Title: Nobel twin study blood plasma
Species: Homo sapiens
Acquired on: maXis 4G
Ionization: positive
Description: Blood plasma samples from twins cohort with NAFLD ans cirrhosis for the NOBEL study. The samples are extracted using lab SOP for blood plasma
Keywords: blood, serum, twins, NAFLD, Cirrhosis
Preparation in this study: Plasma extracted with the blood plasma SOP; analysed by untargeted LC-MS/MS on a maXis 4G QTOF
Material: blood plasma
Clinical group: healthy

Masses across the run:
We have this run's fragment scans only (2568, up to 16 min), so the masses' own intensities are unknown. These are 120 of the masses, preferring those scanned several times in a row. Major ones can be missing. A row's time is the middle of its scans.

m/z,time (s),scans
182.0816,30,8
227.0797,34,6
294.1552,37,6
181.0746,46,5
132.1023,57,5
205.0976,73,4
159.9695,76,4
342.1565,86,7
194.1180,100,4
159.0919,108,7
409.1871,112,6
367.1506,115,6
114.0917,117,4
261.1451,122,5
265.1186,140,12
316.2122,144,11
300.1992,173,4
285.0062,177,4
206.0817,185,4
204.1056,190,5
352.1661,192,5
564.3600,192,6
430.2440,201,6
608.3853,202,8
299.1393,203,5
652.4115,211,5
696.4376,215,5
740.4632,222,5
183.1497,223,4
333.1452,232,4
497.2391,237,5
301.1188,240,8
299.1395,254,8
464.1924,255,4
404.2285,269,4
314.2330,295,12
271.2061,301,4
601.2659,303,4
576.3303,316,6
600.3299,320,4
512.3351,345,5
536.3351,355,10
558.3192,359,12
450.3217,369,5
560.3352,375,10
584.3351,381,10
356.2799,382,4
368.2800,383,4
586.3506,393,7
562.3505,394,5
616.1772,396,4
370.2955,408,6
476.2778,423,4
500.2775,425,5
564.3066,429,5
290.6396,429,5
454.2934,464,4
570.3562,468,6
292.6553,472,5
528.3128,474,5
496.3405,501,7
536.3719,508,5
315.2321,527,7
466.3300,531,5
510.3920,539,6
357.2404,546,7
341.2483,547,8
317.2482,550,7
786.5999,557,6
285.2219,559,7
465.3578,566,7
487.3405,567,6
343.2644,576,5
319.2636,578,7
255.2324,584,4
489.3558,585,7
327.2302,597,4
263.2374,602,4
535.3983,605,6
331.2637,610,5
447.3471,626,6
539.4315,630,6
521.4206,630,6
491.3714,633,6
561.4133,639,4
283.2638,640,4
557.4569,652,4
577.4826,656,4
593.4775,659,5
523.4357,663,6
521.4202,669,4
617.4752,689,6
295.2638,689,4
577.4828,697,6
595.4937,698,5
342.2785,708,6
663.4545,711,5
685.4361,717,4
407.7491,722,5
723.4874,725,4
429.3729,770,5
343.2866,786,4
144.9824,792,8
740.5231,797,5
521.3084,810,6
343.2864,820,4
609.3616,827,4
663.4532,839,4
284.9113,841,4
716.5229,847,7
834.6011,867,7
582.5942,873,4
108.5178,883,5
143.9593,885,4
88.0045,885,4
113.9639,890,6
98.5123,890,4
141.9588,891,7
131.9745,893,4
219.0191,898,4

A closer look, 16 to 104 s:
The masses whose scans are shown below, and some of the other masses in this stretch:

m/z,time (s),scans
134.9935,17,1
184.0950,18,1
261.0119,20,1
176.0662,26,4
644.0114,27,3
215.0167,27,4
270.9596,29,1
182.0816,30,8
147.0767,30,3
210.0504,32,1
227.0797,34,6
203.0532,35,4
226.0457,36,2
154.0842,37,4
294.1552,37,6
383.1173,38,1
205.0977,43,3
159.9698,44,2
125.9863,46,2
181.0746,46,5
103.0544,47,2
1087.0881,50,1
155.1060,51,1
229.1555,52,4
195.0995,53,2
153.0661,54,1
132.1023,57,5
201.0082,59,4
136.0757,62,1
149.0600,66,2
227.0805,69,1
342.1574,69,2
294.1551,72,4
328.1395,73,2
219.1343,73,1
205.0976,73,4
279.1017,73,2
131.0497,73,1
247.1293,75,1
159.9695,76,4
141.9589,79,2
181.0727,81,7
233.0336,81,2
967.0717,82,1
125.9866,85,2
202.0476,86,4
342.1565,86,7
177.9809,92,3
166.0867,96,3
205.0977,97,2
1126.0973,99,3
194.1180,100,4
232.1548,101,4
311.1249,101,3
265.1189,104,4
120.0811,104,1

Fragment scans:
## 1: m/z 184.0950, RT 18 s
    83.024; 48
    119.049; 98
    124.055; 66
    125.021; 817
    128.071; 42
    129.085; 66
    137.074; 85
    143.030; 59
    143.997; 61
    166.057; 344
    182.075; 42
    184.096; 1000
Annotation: [M+Na]+ of C7H15NO3; a weak lead is Carnitine, C[N+](C)(C)CC(O)CC(=O)O or something close to it.
Chance of each structure for C7H16NO3 [M+Na]+:
  Carnitine, C[N+](C)(C)CC(O)CC(=O)O, p=0.47
  other, p=0.53
Annotated peaks:
  184.096: precursor
  128.071: C6H10NO2+
  125.021: C4H6NaO3+ loss of C3H9N

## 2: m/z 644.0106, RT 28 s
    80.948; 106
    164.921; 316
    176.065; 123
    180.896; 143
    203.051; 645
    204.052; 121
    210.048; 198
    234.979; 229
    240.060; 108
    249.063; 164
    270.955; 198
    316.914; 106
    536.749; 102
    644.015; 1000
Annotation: Reads as inorganic or metal-containing ion.

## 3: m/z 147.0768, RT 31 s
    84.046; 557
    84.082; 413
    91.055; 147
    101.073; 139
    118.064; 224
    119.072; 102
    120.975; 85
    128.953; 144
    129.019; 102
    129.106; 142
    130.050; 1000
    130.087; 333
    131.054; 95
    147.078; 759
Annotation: Ion formula C5H11N2O3+; adduct and structure open. This scan alone may not settle the call.

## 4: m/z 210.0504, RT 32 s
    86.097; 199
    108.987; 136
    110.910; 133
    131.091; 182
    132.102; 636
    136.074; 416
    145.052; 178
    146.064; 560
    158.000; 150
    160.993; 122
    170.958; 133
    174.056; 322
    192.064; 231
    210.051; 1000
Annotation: No formula scored well. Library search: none.

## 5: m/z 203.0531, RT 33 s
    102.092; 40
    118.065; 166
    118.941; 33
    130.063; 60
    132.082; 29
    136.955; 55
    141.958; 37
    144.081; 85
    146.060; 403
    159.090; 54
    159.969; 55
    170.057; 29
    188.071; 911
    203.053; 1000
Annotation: Reads as calcium adduct ion (CaC6H15N2OS+).

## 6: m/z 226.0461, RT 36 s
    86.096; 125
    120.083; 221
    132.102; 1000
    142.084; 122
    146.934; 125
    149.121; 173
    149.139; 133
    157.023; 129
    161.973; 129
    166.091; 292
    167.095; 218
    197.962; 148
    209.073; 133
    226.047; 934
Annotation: Low-mass fragments fit 86.096 C5H12N+. No formula scored well. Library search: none.

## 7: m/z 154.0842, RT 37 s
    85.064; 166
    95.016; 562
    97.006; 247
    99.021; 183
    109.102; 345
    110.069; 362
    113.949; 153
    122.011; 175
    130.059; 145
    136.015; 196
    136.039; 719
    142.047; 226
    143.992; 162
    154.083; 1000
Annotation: Tentative composition C6H13NNaO2+. This scan alone may not settle the call.

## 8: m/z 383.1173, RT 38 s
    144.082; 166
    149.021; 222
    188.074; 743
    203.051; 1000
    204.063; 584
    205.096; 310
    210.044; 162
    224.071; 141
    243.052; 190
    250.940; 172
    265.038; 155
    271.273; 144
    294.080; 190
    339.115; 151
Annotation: Tentative composition C12H24NaO12+. This scan alone may not settle the call.

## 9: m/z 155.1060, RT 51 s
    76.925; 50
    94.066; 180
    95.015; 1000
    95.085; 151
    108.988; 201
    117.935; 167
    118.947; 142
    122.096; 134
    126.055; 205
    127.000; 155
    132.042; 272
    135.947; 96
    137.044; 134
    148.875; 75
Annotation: Losses from the precursor: C2H4O2 to 95.085. Low-mass fragments fit 94.066 C6H8N+. No formula scored well. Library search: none.

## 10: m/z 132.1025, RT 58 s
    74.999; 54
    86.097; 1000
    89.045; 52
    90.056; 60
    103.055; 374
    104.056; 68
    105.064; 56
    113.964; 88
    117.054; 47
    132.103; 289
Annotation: [M+H]+ of C6H13NO2; a weak lead is Leucine, CC(C)CC(N)C(=O)O or something close to it. Class: Carboxylic acids and derivatives.
Annotated peaks:
  132.103: precursor
  86.097: C5H12N+ loss of CH2O2

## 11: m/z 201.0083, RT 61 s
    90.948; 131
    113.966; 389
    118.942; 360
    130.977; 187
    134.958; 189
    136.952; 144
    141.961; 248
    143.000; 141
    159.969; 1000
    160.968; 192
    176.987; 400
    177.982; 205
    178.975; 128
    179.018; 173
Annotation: Reads as inorganic or metal-containing ion.

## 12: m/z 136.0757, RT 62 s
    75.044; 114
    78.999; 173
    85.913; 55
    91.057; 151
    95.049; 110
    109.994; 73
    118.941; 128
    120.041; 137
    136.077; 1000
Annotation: Ion formula C8H10NO+; adduct and structure open.

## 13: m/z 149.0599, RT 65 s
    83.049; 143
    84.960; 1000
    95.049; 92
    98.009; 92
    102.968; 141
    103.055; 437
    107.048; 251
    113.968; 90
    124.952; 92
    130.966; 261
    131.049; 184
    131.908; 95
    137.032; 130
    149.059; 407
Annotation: C9H9O2+; most likely C9H8O2 as [M+H]+. No structure assigned.

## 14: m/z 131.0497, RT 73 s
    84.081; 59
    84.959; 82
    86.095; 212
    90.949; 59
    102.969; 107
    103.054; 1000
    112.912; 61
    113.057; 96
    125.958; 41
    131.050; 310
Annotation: Losses from the precursor: CO to 103.054. Low-mass fragments fit 103.054 C8H7+, 84.081 C5H10N+. No formula scored well. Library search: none.

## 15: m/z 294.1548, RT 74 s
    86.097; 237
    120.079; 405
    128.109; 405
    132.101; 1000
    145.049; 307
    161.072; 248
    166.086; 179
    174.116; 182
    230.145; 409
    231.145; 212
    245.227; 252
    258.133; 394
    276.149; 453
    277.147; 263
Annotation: Tentative composition C12H24NO7+.

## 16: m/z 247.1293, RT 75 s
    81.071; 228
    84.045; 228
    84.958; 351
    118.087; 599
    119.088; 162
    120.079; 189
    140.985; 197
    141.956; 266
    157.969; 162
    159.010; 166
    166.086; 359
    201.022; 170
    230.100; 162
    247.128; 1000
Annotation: Tentative composition C10H19N2O5+.

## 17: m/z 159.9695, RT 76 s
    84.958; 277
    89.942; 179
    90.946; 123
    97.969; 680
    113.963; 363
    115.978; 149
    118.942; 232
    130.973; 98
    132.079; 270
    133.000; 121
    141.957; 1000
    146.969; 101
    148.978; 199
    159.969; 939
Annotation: Reads as inorganic or metal-containing ion.

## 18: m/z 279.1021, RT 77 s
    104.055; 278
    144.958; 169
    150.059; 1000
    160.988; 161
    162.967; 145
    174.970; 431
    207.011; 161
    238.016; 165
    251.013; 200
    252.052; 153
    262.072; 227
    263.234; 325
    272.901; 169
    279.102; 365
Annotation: Tentative composition C10H19N2O5S+. This scan alone may not settle the call. Much of the strong signal is not assigned to this ion.

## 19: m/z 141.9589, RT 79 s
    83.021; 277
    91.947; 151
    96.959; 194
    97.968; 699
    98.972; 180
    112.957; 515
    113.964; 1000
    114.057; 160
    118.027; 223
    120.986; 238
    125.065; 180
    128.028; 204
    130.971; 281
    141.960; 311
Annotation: Reads as inorganic or metal-containing ion.

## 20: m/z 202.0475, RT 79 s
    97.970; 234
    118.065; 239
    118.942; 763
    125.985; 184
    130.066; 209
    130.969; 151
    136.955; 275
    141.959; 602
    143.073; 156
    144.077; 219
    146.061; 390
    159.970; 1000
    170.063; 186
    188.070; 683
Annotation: Ion formula C9H9NNaO3+; adduct and structure open. Another ion of the same compound would help confirm this. Much of the strong signal is not assigned to this ion.

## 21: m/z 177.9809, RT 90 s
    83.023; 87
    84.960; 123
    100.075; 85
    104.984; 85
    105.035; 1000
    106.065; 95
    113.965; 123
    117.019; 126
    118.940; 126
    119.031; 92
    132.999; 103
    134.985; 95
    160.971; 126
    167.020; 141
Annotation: Tentative composition C4H4NO5S+. Another ion of the same compound would help confirm this. Much of the strong signal is not assigned to this ion.

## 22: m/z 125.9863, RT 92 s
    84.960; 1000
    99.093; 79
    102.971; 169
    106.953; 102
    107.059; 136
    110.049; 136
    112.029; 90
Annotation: Reads as inorganic or metal-containing ion.

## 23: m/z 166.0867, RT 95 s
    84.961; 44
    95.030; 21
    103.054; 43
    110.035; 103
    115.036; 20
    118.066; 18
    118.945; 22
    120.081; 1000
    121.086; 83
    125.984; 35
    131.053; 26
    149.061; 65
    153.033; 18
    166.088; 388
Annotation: [M+H]+ of C9H11NO2, probably Phenylalanine, NC(Cc1ccccc1)C(=O)O. This scan alone may not settle the call.
Chance of each structure for C9H11NO2 [M+H]+:
  Phenylalanine, NC(Cc1ccccc1)C(=O)O, p=0.84
  other, p=0.16
Annotated peaks:
  166.088: precursor
  149.061: C9H9O2+ loss of NH3
  120.081: C8H10N+ phenylalanine immonium
  103.054: C8H7+ loss of CH5NO2

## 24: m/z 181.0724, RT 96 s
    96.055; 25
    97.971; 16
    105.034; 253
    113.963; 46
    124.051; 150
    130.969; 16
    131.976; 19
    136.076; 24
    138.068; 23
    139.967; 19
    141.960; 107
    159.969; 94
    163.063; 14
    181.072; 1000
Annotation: Ion formula C7H9N4O2+; adduct and structure open.

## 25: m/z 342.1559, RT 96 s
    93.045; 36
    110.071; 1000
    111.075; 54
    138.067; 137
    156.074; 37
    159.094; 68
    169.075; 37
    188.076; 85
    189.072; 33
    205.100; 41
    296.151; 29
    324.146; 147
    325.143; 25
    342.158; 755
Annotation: Ion formula C17H20N5O3+; adduct and structure open. This scan alone may not settle the call.
Annotated peaks:
  342.158: precursor
  324.146: C17H18N5O2+ loss of H2O
  138.067: C6H8N3O+
  110.071: C5H8N3+

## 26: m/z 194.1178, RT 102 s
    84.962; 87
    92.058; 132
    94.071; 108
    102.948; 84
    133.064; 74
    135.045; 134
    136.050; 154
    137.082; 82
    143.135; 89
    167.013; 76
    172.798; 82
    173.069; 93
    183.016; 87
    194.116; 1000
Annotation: Tentative composition C11H16NO2+.

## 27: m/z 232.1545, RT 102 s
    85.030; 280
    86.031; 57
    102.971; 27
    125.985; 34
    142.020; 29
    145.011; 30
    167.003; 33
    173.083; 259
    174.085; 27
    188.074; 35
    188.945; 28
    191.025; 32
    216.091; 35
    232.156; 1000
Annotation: Ion formula C11H22NO4+; adduct and structure open.

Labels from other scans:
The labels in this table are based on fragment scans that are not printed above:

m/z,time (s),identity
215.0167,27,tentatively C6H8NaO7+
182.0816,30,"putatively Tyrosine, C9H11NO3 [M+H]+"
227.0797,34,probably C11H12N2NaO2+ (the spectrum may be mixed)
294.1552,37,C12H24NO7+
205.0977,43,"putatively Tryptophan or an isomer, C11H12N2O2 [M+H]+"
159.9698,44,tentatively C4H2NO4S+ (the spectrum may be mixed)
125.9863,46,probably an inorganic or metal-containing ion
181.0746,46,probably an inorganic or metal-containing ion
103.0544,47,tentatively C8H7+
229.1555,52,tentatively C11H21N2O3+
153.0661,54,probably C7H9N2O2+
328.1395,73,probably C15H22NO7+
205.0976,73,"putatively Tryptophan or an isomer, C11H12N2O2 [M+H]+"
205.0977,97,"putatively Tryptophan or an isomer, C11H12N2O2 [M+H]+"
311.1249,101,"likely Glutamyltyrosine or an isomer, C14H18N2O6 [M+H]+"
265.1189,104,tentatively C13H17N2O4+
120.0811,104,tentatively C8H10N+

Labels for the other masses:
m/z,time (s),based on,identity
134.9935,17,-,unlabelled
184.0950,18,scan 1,"tentatively Carnitine or an isomer, C7H15NO3 [M+Na]+"
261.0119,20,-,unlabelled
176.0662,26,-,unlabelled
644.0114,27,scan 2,probably an inorganic or metal-containing ion
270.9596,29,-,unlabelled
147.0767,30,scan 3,probably C5H11N2O3+
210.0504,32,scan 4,unlabelled
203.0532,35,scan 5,probably a calcium adduct ion
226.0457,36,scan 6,unlabelled
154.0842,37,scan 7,tentatively C6H13NNaO2+
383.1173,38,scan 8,tentatively C12H24NaO12+
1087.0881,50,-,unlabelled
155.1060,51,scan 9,unlabelled
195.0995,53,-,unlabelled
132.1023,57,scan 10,"tentatively Leucine or an isomer, C6H13NO2 [M+H]+"
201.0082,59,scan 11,probably an inorganic or metal-containing ion
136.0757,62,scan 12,probably C8H10NO+
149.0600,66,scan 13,probably C9H8O2 [M+H]+
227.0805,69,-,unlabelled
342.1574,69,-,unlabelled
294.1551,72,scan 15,tentatively C12H24NO7+
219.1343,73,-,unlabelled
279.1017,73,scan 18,tentatively C10H19N2O5S+ (the spectrum may be mixed)
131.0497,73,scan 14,unlabelled
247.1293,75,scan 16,tentatively C10H19N2O5+
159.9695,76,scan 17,probably an inorganic or metal-containing ion
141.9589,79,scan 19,probably an inorganic or metal-containing ion
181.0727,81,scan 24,probably C7H9N4O2+
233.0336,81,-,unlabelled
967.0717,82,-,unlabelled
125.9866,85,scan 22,probably an inorganic or metal-containing ion
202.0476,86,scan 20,probably C9H9NNaO3+ (the spectrum may be mixed)
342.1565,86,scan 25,probably C17H20N5O3+
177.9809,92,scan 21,tentatively C4H4NO5S+ (the spectrum may be mixed)
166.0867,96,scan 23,"likely Phenylalanine, C9H11NO2 [M+H]+"
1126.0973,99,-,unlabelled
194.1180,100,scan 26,tentatively C11H16NO2+
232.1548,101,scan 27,probably C11H22NO4+